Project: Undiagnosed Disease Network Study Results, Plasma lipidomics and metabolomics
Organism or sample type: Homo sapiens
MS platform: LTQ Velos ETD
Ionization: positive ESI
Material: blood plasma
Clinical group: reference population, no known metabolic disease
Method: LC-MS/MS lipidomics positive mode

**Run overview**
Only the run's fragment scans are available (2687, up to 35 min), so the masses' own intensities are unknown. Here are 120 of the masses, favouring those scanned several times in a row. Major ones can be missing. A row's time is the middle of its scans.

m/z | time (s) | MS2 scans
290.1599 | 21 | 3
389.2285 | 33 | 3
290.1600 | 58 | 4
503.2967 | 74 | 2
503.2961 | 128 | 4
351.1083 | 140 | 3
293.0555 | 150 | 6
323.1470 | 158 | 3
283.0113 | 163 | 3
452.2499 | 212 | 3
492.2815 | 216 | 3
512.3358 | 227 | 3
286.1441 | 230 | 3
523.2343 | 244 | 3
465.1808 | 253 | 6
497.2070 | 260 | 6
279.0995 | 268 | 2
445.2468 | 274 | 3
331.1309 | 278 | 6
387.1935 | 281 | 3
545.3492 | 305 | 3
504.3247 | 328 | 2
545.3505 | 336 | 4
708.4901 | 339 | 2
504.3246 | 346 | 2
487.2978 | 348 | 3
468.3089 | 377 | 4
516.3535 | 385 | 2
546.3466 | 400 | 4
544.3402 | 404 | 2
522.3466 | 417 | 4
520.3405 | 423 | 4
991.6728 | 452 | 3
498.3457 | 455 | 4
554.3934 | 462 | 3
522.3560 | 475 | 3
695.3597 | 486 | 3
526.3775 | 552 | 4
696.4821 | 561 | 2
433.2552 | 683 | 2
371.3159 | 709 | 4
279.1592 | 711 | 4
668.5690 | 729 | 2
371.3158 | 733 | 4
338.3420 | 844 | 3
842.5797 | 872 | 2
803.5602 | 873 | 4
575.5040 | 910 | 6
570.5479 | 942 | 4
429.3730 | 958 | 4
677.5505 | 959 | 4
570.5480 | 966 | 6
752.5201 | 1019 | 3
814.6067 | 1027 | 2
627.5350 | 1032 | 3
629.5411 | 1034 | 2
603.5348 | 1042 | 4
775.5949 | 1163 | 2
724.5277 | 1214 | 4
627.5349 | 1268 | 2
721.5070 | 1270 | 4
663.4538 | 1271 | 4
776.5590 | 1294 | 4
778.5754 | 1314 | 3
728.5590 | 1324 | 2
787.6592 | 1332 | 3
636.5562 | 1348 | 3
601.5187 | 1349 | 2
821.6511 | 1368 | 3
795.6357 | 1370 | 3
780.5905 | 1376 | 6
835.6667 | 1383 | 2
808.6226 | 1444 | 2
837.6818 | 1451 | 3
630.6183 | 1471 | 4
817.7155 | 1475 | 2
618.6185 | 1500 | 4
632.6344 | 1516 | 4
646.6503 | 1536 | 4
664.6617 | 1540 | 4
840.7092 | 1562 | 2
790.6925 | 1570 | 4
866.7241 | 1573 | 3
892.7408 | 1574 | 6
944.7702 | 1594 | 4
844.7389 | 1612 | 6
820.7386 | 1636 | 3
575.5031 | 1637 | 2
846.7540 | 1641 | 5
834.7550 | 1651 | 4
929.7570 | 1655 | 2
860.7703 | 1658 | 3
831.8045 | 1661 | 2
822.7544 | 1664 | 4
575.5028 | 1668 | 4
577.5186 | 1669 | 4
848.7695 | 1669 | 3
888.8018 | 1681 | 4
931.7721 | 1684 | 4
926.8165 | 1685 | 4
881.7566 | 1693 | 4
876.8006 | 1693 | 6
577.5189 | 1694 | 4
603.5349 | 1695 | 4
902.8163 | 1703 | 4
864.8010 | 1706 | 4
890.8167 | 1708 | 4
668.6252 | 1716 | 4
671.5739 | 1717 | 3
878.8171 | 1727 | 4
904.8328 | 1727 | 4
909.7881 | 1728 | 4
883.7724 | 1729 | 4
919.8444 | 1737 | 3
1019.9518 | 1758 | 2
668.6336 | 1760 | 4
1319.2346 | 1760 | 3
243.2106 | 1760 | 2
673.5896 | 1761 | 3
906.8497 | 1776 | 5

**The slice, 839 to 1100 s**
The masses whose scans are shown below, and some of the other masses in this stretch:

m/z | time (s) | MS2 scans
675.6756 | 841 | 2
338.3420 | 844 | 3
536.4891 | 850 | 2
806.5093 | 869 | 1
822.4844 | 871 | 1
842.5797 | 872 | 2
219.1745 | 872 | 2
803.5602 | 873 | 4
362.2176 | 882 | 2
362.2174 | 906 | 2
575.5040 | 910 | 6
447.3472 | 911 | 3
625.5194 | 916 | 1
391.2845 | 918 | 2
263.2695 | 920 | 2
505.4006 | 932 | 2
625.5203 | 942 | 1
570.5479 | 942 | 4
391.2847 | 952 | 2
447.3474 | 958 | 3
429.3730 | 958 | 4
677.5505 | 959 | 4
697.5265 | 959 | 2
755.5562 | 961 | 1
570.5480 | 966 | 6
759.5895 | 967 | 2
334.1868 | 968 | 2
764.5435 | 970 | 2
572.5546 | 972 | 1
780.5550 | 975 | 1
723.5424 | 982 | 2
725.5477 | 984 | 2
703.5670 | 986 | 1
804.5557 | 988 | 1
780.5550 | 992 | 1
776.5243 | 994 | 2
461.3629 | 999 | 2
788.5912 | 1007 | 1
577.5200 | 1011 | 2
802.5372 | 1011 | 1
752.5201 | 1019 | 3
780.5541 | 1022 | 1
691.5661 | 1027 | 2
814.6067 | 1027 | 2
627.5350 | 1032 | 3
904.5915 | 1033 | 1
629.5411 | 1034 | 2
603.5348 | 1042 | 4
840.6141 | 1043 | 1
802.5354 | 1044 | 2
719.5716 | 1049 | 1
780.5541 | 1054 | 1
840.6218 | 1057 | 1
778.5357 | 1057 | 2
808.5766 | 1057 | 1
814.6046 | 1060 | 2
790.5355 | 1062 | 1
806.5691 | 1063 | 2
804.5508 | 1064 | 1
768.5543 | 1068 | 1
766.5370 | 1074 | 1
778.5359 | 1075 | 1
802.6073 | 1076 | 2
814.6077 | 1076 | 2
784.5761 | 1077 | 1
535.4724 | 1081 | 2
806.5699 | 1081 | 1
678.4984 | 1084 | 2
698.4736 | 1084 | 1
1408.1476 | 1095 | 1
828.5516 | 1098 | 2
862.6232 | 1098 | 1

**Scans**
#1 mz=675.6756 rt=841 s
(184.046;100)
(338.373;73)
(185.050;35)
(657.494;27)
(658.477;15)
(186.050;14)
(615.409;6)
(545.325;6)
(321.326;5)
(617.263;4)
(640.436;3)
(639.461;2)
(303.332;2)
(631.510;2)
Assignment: Ion formula C44H87N2O2+; adduct and structure open. This scan alone may not settle the call. Some main peaks are unassigned, so the spectrum may be mixed.

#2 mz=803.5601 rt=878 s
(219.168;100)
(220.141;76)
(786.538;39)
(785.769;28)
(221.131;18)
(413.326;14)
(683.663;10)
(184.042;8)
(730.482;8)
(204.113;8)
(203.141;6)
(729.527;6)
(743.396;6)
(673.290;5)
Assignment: Best ion formula, uncertain: C48H73N4O6+. The selected precursor is its M+2 isotope peak.

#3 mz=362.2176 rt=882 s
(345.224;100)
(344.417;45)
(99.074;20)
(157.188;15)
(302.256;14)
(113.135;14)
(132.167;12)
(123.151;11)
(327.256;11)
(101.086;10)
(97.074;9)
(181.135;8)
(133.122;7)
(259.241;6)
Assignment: Ion formula C17H32NO7+; adduct and structure open. This scan alone may not settle the call. Some main peaks are unassigned, so the spectrum may be mixed.

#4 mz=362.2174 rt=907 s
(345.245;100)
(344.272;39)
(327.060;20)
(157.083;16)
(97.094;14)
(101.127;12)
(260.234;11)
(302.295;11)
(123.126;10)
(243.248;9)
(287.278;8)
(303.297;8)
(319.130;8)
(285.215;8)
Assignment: Ion formula C17H32NO7+; adduct and structure open. This scan alone may not settle the call. Some main peaks are unassigned, so the spectrum may be mixed.

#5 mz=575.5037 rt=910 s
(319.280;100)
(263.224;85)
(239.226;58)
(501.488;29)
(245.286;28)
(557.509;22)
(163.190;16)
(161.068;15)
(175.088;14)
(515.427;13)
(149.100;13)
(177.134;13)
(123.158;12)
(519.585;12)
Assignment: Ion formula C37H67O4+; adduct and structure open. This scan alone may not settle the call.

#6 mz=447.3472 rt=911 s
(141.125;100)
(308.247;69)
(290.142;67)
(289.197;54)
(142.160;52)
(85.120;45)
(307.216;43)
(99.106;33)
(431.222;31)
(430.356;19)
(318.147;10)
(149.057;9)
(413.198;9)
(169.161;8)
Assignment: Best ion formula, uncertain: C28H47O4+. This scan alone may not settle the call. Some main peaks are unassigned, so the spectrum may be mixed.

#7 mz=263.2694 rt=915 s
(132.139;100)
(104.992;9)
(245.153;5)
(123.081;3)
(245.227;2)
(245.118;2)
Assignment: Best ion formula, uncertain: C14H35N2O2+.

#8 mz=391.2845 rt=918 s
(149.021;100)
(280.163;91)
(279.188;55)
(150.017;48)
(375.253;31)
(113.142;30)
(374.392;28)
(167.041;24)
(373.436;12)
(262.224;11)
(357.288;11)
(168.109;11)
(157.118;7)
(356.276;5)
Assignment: Best ion formula, uncertain: C24H39O4+. Some main peaks are unassigned, so the spectrum may be mixed.

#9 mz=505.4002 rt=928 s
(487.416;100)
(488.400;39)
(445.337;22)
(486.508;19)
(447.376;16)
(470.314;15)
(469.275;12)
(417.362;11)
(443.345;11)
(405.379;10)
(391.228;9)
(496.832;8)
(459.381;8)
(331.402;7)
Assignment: Best ion formula, uncertain: C30H53N2O4+. This scan alone may not settle the call. Some main peaks are unassigned, so the spectrum may be mixed.

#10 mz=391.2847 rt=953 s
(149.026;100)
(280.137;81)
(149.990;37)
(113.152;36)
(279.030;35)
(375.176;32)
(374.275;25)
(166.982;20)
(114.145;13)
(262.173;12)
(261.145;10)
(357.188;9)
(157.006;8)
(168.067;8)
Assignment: Best ion formula, uncertain: C24H39O4+. Some main peaks are unassigned, so the spectrum may be mixed.

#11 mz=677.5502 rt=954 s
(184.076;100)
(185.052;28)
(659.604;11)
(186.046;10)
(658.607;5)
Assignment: Best ion formula, uncertain: C37H76N2O6P+. The selected precursor is its M+2 isotope peak.

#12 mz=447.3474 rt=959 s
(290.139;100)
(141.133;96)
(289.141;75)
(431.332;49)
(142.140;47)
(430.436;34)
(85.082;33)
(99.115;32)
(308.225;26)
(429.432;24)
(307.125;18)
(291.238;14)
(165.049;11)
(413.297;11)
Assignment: Best ion formula, uncertain: C28H47O4+. This scan alone may not settle the call. Some main peaks are unassigned, so the spectrum may be mixed.

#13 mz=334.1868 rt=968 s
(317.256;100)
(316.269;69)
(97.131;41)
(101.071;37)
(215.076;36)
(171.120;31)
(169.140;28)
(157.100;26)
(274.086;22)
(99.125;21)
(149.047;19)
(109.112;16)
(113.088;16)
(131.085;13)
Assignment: By mass alone: 131.085 C10H11+, 101.071 C4H9N2O+. No confident formula. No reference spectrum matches.

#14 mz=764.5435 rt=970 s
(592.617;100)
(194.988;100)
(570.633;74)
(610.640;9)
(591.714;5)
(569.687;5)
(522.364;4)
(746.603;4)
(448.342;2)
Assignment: Best ion formula, uncertain: C40H79NO10P+. This scan alone may not settle the call. Some main peaks are unassigned, so the spectrum may be mixed.

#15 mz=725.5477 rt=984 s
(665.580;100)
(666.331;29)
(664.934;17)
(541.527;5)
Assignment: Ion formula C39H77N2NaO6P+; adduct and structure open. The selected precursor is its M+2 isotope peak.

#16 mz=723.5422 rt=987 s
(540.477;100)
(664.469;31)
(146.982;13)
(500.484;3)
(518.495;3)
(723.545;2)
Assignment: Mass differences fit C3H9N to 664.469. A weak lead: SM 34:2;O2, C39H77N2O6P, [M+Na]+.

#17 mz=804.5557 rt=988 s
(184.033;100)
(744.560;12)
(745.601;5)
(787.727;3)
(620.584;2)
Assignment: Best ion formula, uncertain: C46H79NO8P+. This scan alone may not settle the call.

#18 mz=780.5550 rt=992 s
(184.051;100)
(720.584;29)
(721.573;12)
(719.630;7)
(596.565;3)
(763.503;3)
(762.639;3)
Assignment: Best ion formula, uncertain: C44H79NO8P+. This scan alone may not settle the call.

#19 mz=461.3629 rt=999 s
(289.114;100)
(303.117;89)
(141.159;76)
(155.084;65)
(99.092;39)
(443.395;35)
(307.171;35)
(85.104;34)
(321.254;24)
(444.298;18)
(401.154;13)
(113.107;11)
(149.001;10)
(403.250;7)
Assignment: Best ion formula, uncertain: C29H49O4+. This scan alone may not settle the call. Some main peaks are unassigned, so the spectrum may be mixed.

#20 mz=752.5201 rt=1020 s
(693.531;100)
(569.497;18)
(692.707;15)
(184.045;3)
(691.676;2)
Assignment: Best ion formula, uncertain: C40H76NNaO8P+.

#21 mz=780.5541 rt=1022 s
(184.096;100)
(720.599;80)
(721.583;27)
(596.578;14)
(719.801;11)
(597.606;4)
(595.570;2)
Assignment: Best ion formula, uncertain: C44H79NO8P+.

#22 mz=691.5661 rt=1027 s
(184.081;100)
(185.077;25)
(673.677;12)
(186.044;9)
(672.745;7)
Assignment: Likely inorganic or metal-containing ion. This scan alone may not settle the call.

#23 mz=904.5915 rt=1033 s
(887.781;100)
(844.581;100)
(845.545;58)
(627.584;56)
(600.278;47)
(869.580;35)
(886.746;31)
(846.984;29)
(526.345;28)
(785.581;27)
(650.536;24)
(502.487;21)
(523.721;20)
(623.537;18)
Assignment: Best ion formula, uncertain: C47H87NO13P+.

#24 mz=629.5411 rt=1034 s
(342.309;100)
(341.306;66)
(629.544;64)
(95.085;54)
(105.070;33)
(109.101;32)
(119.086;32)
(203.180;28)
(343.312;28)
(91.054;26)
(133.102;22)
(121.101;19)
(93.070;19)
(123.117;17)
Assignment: Best ion formula, uncertain: C41H71O4+. The selected precursor is its M+2 isotope peak.

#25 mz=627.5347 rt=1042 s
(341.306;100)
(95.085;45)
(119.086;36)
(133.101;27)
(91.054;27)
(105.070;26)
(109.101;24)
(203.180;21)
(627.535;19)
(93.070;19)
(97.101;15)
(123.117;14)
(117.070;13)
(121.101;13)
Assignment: Assigned ions: 341.306 C21H41O3+, 133.101 C10H13+, 119.086 C9H11+, 105.070 C8H9+, 95.085 C7H11+, 91.054 C7H7+. Best ion formula, uncertain: C41H71O4+.

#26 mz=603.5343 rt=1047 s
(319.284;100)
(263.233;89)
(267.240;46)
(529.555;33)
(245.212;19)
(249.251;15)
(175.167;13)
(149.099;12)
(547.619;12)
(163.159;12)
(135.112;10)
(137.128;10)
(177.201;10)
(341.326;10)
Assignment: Peaks explained: 319.284 C18H39O4+, 245.212 C14H29O3+. Best ion formula, uncertain: C39H71O4+.

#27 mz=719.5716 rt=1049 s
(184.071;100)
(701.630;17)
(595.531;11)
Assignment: Best ion formula, uncertain: C39H80N2O7P+. This scan alone may not settle the call.

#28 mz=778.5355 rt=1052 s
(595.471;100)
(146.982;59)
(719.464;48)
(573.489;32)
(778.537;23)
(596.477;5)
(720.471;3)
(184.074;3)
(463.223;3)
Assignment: Mass differences fit C3H9N to 719.464. Best ion formula, uncertain: C42H78NNaO8P+. Class: Glycerophospholipids.

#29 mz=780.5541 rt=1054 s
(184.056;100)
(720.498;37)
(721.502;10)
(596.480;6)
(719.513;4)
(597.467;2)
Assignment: Best ion formula, uncertain: C44H79NO8P+.

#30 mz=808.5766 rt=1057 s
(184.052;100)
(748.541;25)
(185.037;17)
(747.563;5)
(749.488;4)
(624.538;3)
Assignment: A weak lead: PC 38:6, C46H80NO8P, [M+H]+. The selected precursor is its M+2 isotope peak.

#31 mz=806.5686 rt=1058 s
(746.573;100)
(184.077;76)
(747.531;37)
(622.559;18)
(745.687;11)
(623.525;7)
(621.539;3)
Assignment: Fragments: 747.531 C44H76O7P+, 622.559 C42H72NO2+, 184.077 C12H10NO+. Best ion formula, uncertain: C46H81NO8P+.

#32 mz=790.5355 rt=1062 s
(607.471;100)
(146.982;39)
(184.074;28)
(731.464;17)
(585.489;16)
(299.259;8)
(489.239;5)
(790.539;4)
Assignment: Mass differences fit C3H9N to 731.464. Assigned product ions: 731.464 C40H69NaO8P+, 489.239 C25H39NaO6P+, 299.259 C18H35O3+, 146.982 C2H5NaO4P+. C43H78NNaO8P+; most likely C43H78NO8P as [M+Na]+. No structure assigned.

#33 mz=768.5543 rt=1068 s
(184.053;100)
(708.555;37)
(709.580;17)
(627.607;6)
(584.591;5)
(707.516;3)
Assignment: Best ion formula, uncertain: C43H79NO8P+.

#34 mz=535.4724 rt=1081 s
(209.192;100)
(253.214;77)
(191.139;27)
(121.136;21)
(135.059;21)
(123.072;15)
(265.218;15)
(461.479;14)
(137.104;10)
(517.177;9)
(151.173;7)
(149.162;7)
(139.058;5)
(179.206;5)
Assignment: Ion formula C34H63O4+; adduct and structure open. This scan alone may not settle the call.

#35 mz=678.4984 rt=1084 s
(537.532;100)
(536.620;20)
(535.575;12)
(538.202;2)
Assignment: Best ion formula, uncertain: C36H71NO8P+. The selected precursor is its M+2 isotope peak.

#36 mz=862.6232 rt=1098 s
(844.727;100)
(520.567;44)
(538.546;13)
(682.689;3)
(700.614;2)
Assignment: Best ion formula, uncertain: C46H88NO13+. This scan alone may not settle the call. Some main peaks are unassigned, so the spectrum may be mixed.

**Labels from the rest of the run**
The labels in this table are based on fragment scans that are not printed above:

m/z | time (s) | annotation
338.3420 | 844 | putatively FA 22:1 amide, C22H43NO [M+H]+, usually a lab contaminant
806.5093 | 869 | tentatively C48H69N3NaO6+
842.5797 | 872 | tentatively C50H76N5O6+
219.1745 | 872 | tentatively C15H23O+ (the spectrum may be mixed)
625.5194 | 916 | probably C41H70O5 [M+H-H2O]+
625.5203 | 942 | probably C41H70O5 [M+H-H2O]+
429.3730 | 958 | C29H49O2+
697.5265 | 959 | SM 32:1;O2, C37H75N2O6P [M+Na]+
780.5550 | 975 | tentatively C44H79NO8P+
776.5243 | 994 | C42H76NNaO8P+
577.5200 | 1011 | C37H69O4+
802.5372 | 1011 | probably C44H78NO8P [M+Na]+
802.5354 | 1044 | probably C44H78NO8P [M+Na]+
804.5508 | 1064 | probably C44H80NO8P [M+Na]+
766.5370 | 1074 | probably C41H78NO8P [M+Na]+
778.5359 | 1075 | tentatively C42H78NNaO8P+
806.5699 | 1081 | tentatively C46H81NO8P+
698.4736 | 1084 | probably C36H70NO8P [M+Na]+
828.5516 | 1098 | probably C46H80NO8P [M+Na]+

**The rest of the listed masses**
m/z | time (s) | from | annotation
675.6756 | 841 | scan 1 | probably C44H87N2O2+ (the spectrum may be mixed)
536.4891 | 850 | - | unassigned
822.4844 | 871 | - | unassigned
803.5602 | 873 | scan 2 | perhaps an isotope peak of C48H73N4O6+
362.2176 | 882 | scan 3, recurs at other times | probably C17H32NO7+ (the spectrum may be mixed) (perhaps background, or a peak's tail)
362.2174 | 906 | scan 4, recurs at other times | probably C17H32NO7+ (the spectrum may be mixed) (perhaps background, or a peak's tail)
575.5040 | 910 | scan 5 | probably C37H67O4+
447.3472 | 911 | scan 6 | tentatively C28H47O4+ (the spectrum may be mixed)
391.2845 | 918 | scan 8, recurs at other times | tentatively C24H39O4+ (the spectrum may be mixed) (perhaps background, or a peak's tail)
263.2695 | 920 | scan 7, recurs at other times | tentatively C14H35N2O2+ (perhaps background, or a peak's tail)
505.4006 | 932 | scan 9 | tentatively C30H53N2O4+ (the spectrum may be mixed)
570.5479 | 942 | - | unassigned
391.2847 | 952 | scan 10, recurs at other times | tentatively C24H39O4+ (the spectrum may be mixed) (perhaps background, or a peak's tail)
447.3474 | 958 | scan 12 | tentatively C28H47O4+ (the spectrum may be mixed)
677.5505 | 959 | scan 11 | perhaps an isotope peak of C37H76N2O6P+
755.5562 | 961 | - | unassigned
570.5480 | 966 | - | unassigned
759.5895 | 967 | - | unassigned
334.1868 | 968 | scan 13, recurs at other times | unassigned (perhaps background, or a peak's tail)
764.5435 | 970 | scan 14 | tentatively C40H79NO10P+ (the spectrum may be mixed)
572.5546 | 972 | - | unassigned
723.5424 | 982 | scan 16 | tentatively SM 34:2;O2, C39H77N2O6P [M+Na]+
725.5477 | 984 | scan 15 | perhaps an isotope peak of C39H77N2NaO6P+
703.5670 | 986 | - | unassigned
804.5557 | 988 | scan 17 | tentatively C46H79NO8P+
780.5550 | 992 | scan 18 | tentatively C44H79NO8P+
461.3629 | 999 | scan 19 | tentatively C29H49O4+ (the spectrum may be mixed)
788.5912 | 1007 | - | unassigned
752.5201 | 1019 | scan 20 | tentatively C40H76NNaO8P+
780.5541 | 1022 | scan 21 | tentatively C44H79NO8P+
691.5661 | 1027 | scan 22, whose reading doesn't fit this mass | unassigned
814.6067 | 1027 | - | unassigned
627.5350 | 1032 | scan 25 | tentatively C41H71O4+
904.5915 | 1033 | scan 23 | tentatively C47H87NO13P+
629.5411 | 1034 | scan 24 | perhaps an isotope peak of C41H71O4+
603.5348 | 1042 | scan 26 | tentatively C39H71O4+
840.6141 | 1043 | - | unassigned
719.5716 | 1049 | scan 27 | tentatively C39H80N2O7P+
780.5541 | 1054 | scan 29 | tentatively C44H79NO8P+
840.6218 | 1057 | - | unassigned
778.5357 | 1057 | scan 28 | tentatively C42H78NNaO8P+
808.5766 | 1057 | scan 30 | perhaps an isotope peak of C46H81NO8P+
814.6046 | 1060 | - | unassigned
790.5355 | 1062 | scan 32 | probably C43H78NO8P [M+Na]+
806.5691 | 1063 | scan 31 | tentatively C46H81NO8P+
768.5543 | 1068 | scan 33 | tentatively C43H79NO8P+
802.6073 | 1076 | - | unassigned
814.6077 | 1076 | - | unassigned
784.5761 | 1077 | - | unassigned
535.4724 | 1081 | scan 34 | probably C34H63O4+
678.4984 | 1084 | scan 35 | perhaps an isotope peak of C36H71NO8P+
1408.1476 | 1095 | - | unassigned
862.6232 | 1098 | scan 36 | tentatively C46H88NO13+ (the spectrum may be mixed)